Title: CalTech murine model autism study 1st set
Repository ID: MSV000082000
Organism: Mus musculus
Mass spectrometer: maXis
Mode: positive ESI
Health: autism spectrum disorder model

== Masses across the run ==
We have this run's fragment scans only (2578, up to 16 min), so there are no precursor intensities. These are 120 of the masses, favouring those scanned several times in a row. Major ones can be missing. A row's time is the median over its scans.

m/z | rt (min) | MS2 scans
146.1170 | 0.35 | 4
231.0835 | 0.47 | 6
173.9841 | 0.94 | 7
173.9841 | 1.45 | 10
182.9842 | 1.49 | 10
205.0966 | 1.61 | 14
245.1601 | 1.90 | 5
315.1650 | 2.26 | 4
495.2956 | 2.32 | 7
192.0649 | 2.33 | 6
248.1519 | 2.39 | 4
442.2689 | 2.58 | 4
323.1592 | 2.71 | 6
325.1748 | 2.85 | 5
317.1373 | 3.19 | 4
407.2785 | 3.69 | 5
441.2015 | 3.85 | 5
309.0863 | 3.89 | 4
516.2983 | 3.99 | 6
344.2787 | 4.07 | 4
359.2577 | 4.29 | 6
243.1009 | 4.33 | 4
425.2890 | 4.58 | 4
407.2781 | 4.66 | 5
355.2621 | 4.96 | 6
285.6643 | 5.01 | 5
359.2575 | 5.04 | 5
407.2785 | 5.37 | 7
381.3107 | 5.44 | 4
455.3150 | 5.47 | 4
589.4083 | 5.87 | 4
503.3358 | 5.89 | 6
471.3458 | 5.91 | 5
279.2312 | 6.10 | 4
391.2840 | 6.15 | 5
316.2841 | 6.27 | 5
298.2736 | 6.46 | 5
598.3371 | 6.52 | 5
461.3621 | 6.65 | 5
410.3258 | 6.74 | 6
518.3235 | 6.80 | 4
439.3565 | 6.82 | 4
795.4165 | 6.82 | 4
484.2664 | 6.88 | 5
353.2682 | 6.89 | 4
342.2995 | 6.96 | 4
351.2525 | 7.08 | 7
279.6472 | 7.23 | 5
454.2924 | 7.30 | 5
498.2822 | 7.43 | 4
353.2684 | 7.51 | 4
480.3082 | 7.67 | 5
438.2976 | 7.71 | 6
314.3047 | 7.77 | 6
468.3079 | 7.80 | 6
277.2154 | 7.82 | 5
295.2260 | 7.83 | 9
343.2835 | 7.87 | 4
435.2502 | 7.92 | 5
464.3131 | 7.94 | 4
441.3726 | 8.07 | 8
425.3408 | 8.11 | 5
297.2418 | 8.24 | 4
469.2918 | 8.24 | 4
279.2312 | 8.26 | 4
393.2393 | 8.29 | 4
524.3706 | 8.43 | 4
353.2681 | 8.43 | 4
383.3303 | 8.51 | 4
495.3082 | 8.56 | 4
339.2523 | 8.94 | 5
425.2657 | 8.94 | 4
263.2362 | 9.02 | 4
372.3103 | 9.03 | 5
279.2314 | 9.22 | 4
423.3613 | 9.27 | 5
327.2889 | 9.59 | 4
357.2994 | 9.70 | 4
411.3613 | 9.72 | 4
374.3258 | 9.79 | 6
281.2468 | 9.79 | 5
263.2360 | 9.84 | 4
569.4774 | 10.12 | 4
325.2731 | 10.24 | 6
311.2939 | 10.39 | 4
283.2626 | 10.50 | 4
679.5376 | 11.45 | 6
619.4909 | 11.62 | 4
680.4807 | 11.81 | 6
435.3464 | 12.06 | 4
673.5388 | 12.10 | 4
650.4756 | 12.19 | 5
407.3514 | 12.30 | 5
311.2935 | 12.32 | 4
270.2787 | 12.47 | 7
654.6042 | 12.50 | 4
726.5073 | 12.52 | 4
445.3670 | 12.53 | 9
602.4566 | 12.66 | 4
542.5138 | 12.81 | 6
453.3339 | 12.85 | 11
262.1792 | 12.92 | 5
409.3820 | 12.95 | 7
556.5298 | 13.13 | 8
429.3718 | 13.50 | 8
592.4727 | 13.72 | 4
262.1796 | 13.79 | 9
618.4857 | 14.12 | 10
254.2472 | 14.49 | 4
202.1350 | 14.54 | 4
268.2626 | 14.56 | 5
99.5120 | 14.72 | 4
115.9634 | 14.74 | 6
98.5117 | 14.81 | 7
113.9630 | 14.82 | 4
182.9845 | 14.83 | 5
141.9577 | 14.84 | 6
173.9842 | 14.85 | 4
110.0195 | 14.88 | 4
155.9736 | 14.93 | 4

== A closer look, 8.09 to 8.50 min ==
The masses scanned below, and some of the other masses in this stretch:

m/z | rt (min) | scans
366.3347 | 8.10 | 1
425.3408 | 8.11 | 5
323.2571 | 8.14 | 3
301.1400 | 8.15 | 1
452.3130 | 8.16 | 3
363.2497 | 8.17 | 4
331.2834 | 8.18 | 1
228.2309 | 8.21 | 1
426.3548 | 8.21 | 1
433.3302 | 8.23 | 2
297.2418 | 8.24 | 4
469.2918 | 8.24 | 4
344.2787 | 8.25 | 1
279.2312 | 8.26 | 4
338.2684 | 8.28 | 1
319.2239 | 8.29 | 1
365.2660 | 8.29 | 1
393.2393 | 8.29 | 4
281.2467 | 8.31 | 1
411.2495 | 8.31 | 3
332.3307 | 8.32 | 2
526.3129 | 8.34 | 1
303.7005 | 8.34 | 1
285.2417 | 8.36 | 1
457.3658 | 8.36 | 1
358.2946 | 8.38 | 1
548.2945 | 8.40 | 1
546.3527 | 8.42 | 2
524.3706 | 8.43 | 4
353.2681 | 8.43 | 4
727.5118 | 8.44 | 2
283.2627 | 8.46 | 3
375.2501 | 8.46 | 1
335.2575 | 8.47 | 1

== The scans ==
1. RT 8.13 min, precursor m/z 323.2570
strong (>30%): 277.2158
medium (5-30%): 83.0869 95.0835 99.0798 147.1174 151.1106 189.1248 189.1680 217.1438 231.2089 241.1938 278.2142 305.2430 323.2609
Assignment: Likely formula C20H34O3 ([M+H]+, ion C20H35O3+). (p = 0.81). Likely class: Fatty Acyls.
Peaks:
  277.2158: C18H29O2+ (loss of C2H6O)
  241.1938: C18H25+
  231.2089: C17H27+ (loss of C3H8O3)
  151.1106: C10H15O+
  99.0798: C6H11O+

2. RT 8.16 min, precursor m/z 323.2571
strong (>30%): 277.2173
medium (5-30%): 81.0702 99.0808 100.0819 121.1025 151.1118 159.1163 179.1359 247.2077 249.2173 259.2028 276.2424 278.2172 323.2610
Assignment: Likely formula C20H34O3 ([M+H]+, ion C20H35O3+).

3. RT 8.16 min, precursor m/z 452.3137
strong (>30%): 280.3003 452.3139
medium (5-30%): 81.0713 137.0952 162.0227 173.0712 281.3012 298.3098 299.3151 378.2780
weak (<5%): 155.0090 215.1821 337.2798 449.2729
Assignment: Ion formula probably C22H47NO6P+. This scan alone may not settle the call.

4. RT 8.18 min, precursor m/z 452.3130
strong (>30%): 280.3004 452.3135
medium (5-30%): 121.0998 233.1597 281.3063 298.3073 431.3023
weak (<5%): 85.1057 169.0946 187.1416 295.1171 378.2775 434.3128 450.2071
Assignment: Ion formula probably C22H47NO6P+.

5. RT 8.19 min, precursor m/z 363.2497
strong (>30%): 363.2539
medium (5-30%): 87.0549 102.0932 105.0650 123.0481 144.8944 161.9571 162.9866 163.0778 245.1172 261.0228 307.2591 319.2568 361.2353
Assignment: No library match. No confident formula. Fragments with one fitting formula: 105.0650 C3H9N2O2+, 87.0549 C3H7N2O+.

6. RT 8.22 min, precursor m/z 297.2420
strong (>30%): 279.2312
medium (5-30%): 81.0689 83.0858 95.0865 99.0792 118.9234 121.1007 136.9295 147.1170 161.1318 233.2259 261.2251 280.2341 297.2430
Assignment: Composition C18H33O3+; not identified further. (p = 1.00).
Peaks:
  297.2430: precursor
  279.2312: C18H31O2+ (loss of H2O)
  233.2259: C17H29+ (loss of CH2O2 + H2O)
  161.1318: C12H17+
  147.1170: C11H15+
  121.1007: C9H13+
  99.0792: C6H11O+
  83.0858: C6H11+
  81.0689: C6H9+

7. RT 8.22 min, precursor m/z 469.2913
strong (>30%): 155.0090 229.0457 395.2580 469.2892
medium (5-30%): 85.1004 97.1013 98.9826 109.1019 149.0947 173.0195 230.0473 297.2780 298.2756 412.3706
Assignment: Likely the lipid LPG O-16:1 (C22H45O8P, [M+H]+). (p = 0.88).
Peaks:
  469.2892: precursor
  297.2780: C19H37O2+
  229.0457: C6H14O7P+
  173.0195: C3H10O6P+
  155.0090: C3H8O5P+
  149.0947: C10H13O+
  97.1013: C7H13+
  85.1004: C6H13+

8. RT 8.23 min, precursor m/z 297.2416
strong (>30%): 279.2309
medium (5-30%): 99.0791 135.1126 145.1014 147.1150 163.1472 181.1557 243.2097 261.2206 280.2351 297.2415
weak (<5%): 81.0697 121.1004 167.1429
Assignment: Likely formula C18H32O3 ([M+H]+, ion C18H33O3+). (p = 0.94). Likely class: Fatty Acyls.
Peaks:
  297.2415: precursor
  279.2309: C18H31O2+ (loss of H2O)
  261.2206: C18H29O+ (loss of 2 H2O)
  243.2097: C18H27+ (loss of 3 H2O)
  167.1429: C11H19O+
  163.1472: C12H19+
  145.1014: C11H13+
  121.1004: C9H13+
  99.0791: C6H11O+
  81.0697: C6H9+

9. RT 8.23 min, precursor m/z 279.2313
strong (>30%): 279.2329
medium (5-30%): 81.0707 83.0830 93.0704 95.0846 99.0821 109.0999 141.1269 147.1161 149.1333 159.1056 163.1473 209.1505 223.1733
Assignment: Appears at about the same time as scan 8, and the two masses fit one molecule, C18H32O3, as [M+H]+ there and [M+H-H2O]+ here. Without that clue: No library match. No confident formula. Fragments with one fitting formula: 163.1473 C12H19+, 147.1161 C11H15+, 141.1269 C9H17O+, 95.0846 C7H11+.

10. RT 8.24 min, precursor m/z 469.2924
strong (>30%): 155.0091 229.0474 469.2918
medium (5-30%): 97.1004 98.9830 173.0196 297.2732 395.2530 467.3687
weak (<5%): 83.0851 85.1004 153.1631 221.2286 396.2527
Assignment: Lipid LPG O-16:1 (C22H45O8P, [M+H]+); chains and positions are not fixed. (p = 0.92).
Peaks:
  469.2918: precursor
  395.2530: C19H40O6P+ (loss of C3H6O2)
  173.0196: C3H10O6P+
  155.0091: C3H8O5P+
  153.1631: C11H21+
  98.9830: H4O4P+
  97.1004: C7H13+

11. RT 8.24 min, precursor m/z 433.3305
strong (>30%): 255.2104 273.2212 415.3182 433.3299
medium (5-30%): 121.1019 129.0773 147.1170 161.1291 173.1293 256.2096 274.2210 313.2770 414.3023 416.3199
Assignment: Composition C27H45O4+; not identified further. (p = 0.99).
Peaks:
  433.3299: precursor
  415.3182: C27H43O3+ (loss of H2O)
  273.2212: C19H29O+
  255.2104: C19H27+
  147.1170: C11H15+
Ranked candidates for C27H44O4 [M+H]+:
  CC1COC(C2(O)OC3CC4C5CCC6CC(O)CCC6(C)C5CCC4(C)C3C2C)C1 8%
  Barbourgenin, CC1C2C(CC3C4CCC5CC(O)CCC5(C)C4CCC32C)OC12CCC(CO)CO2 8%
  CC1COC2(OC3CC4C5CCC6CC(O)CCC6(C)C5CCC4(C)C3C2C)C1CO 7%
  CC1COC2(OC3CC4C5CCC6CC(O)CCC6(C)C5CCC4(C)C3C2C)C(O)C1 5%
  none of these 72%

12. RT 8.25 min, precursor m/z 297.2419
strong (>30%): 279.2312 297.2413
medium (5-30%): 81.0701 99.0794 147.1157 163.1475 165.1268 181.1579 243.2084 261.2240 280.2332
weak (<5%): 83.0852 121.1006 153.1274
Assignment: Likely formula C18H32O3 ([M+H]+, ion C18H33O3+). (p = 0.94). Likely class: Fatty Acyls.
Peaks:
  297.2413: precursor
  279.2312: C18H31O2+ (loss of H2O)
  181.1579: C12H21O+
  165.1268: C11H17O+
  163.1475: C12H19+
  153.1274: C10H17O+
  147.1157: C11H15+
  99.0794: C6H11O+
  83.0852: C6H11+
  81.0701: C6H9+

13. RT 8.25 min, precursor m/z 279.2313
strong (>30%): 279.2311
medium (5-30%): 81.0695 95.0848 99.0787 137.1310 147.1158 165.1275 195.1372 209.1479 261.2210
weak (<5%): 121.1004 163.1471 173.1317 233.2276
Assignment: Appears at about the same time as scan 8, and together they fit one molecule, C18H32O3, as [M+H]+ there and [M+H-H2O]+ here. That would make the ion C18H31O2+.
Peaks:
  279.2311: precursor
  261.2210: C18H29O+ (loss of H2O)
  195.1372: C12H19O2+ (loss of C6H12)
  165.1275: C11H17O+
  163.1471: C12H19+
  147.1158: C11H15+
  137.1310: C10H17+
  121.1004: C9H13+
  95.0848: C7H11+
  81.0695: C6H9+

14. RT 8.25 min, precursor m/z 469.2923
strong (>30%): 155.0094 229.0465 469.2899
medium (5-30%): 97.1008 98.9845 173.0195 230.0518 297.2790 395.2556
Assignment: Lipid LPG O-16:1 (C22H45O8P, [M+H]+); chains and positions are not fixed. (p = 0.92).
Peaks:
  469.2899: precursor
  229.0465: C6H14O7P+
  173.0195: C3H10O6P+
  155.0094: C3H8O5P+
  98.9845: H4O4P+
  97.1008: C7H13+

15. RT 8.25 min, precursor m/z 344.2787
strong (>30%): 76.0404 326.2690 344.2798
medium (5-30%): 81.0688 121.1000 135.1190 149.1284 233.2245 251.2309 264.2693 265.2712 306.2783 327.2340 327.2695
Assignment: Composition C19H38NO4+; not identified further.

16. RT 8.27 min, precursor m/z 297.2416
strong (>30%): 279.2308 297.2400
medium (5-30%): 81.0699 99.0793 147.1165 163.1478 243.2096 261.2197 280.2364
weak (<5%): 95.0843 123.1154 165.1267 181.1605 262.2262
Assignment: Likely formula C18H32O3 ([M+H]+, ion C18H33O3+). (p = 0.94).
Peaks:
  297.2400: precursor
  279.2308: C18H31O2+ (loss of H2O)
  261.2197: C18H29O+ (loss of 2 H2O)
  243.2096: C18H27+ (loss of 3 H2O)
  165.1267: C11H17O+
  163.1478: C12H19+
  147.1165: C11H15+
  99.0793: C6H11O+
  95.0843: C7H11+
  81.0699: C6H9+

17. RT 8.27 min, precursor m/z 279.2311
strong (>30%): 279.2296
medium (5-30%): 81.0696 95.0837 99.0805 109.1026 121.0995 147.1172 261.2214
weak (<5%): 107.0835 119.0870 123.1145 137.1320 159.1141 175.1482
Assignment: Appears at about the same time as scan 8, and together they fit one molecule, C18H32O3, as [M+H]+ there and [M+H-H2O]+ here. So this ion is probably C18H31O2+.

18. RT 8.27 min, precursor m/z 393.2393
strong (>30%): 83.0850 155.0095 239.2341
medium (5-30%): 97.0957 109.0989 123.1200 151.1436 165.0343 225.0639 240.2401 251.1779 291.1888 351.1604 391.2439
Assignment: Ion formula probably C19H38O6P+. (p = 0.58).
Peaks:
  155.0095: C3H8O5P+
  83.0850: C6H11+
Ranked candidates for C19H37O6P [M+H]+:
  CPA(16:0/0:0), CCCCCCCCCCCCCCCC(=O)OCC1COP(=O)(O)O1 37%
  none of these 63%

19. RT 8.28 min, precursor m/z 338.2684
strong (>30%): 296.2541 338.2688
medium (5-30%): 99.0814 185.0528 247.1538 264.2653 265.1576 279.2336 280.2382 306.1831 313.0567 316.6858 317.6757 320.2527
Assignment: Composition C20H36NO3+; not identified further. Much of the strong signal is not assigned to this ion.

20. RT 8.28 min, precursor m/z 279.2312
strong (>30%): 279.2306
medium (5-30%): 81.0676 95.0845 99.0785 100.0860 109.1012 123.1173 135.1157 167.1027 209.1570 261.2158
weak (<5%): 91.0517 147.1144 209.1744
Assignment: Elutes with scan 8, and the two masses fit one molecule, C18H32O3, as [M+H]+ there and [M+H-H2O]+ here. That would make the ion C18H31O2+.

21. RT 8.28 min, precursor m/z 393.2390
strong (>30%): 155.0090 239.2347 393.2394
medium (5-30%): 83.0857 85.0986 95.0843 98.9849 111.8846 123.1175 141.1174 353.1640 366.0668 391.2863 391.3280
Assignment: Likely formula C19H37O6P ([M+H]+, ion C19H38O6P+). (p = 0.81).
Peaks:
  393.2394: precursor
  155.0090: C3H8O5P+
  95.0843: C7H11+
  83.0857: C6H11+
Ranked candidates for C19H37O6P [M+H]+:
  CPA(16:0/0:0), CCCCCCCCCCCCCCCC(=O)OCC1COP(=O)(O)O1 38%
  none of these 62%

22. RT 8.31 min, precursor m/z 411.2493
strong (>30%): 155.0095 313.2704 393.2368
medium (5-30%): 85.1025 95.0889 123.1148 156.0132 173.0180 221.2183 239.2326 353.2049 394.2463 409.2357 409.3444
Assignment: Ion formula probably C19H40O7P+. This scan alone may not settle the call.

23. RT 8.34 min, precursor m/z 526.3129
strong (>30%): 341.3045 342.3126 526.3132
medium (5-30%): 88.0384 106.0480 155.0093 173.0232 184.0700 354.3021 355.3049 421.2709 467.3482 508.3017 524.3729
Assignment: Lipid LPS 18:0 (C24H48NO9P, [M+H]+); chains and positions are not fixed. (p = 0.92).
Peaks:
  526.3132: precursor
  508.3017: C24H47NO8P+ (loss of H2O)
  421.2709: C21H42O6P+
  341.3045: C21H41O3+
  155.0093: C3H8O5P+
  88.0384: C3H6NO2+

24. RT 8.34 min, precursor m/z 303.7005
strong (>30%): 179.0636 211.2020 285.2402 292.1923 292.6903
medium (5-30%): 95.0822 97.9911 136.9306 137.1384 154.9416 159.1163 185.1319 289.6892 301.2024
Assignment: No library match. No confident formula.

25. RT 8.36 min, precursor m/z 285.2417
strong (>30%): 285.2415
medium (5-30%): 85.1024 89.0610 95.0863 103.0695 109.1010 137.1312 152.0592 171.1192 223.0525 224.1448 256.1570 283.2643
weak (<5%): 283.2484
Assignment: Likely formula C17H32O3 ([M+H]+, ion C17H33O3+).

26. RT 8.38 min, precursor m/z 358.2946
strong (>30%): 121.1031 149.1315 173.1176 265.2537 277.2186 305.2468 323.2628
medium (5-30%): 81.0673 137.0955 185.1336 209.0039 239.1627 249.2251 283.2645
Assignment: Ion formula probably C20H40NO4+.

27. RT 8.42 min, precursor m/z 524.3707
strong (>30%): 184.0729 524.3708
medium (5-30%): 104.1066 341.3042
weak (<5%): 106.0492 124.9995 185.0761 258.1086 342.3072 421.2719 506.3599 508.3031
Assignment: Lipid: LPC 18:0 (C26H54NO7P, [M+H]+).
Peaks:
  524.3708: precursor
  506.3599: C26H53NO6P+ (loss of H2O)
  341.3042: C21H41O3+
  184.0729: C5H15NO4P+
  124.9995: C2H6O4P+
  104.1066: C5H14NO+

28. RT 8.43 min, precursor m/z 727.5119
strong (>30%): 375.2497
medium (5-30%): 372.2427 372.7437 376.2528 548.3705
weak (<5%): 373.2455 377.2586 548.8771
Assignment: Composition C42H72NaO8+; not identified further. (p = 0.96).
Peaks:
  375.2497: C21H36NaO4+
  372.2427: C27H32O+•

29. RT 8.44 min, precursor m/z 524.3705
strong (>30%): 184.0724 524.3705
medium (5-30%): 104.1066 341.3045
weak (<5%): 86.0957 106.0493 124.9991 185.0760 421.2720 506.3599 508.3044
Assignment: Level 3: LPC 18:0 | C26H54NO7P | [M+H]+.
Peaks:
  524.3705: precursor
  506.3599: C26H53NO6P+ (loss of H2O)
  341.3045: C21H41O3+
  184.0724: C5H15NO4P+
  124.9991: C2H6O4P+
  104.1066: C5H14NO+

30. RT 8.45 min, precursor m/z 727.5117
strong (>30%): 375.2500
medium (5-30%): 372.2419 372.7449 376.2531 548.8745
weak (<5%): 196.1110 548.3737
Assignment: Composition C42H72NaO8+; not identified further. (p = 0.96)

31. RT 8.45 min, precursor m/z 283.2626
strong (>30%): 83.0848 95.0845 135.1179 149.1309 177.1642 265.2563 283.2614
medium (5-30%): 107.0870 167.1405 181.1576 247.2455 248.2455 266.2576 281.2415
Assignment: Composition C18H35O2+; not identified further.

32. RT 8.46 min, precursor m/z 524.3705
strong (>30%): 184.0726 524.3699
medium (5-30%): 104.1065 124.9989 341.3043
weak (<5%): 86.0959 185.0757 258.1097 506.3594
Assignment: Lipid: LPC 18:0 (C26H54NO7P, [M+H]+).
Peaks:
  524.3699: precursor
  506.3594: C26H53NO6P+ (loss of H2O)
  341.3043: C21H41O3+
  184.0726: C5H15NO4P+
  124.9989: C2H6O4P+
  104.1065: C5H14NO+

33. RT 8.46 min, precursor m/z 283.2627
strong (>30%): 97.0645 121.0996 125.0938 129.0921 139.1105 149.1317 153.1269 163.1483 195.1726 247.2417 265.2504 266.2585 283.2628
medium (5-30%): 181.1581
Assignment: Composition C18H35O2+; not identified further. (p = 1.00).
Peaks:
  283.2628: precursor
  265.2504: C18H33O+ (loss of H2O)
  247.2417: C18H31+ (loss of 2 H2O)
  195.1726: C13H23O+ (loss of C5H12O)
  181.1581: C12H21O+
  153.1269: C10H17O+
  149.1317: C11H17+
  139.1105: C9H15O+
  97.0645: C6H9O+

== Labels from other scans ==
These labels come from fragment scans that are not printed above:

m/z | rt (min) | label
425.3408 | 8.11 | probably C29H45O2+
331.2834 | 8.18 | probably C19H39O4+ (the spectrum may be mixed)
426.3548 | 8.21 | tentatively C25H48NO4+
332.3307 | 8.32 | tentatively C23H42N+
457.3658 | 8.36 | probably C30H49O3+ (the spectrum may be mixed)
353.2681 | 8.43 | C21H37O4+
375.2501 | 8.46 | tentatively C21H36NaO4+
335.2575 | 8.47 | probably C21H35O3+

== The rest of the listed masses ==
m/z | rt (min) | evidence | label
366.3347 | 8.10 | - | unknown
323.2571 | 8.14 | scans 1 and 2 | probably C20H34O3 [M+H]+
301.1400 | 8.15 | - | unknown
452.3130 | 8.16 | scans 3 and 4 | tentatively C22H47NO6P+
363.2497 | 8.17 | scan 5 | unknown
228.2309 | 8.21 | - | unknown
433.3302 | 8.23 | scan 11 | C27H45O4+
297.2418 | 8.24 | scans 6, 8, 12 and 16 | probably C18H32O3 [M+H]+
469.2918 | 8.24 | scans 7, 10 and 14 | likely LPG O-16:1, C22H45O8P [M+H]+
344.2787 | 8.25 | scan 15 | probably C19H38NO4+
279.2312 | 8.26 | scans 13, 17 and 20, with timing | probably [M+H-H2O]+ of the molecule that gives 297.2418 (C18H32O3)
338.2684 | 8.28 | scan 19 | probably C20H36NO3+ (the spectrum may be mixed)
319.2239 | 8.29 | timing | probably [M+Na]+ of the molecule that gives 297.2418 (C18H32O3)
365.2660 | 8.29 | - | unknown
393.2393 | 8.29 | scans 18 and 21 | probably C19H37O6P [M+H]+
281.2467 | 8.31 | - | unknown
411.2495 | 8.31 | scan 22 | tentatively C19H40O7P+
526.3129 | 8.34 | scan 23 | LPS 18:0, C24H48NO9P [M+H]+
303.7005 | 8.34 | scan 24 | unknown
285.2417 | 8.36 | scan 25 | probably C17H32O3 [M+H]+
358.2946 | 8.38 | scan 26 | tentatively C20H40NO4+
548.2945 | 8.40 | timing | probably [M+Na]+ of the molecule that gives 526.3129 (LPS 18:0)
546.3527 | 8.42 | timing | probably [M+Na]+ of the molecule that gives 524.3706 (LPC 18:0)
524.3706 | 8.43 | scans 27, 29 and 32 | LPC 18:0, C26H54NO7P [M+H]+
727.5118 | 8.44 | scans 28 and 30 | C42H72NaO8+
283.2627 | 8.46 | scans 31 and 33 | probably C18H35O2+

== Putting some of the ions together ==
- At 8.24 min, 3 masses probably come from one molecule, C18H32O3: 297.2418 [M+H]+, 319.2239 [M+Na]+ and 279.2312 [M+H-H2O]+.
- At 8.34 min, 2 masses probably come from one molecule, LPS 18:0 (C24H48NO9P): 526.3129 [M+H]+ and 548.2945 [M+Na]+.
- At 8.43 min, 2 masses probably come from one molecule, LPC 18:0 (C26H54NO7P): 524.3706 [M+H]+ and 546.3527 [M+Na]+.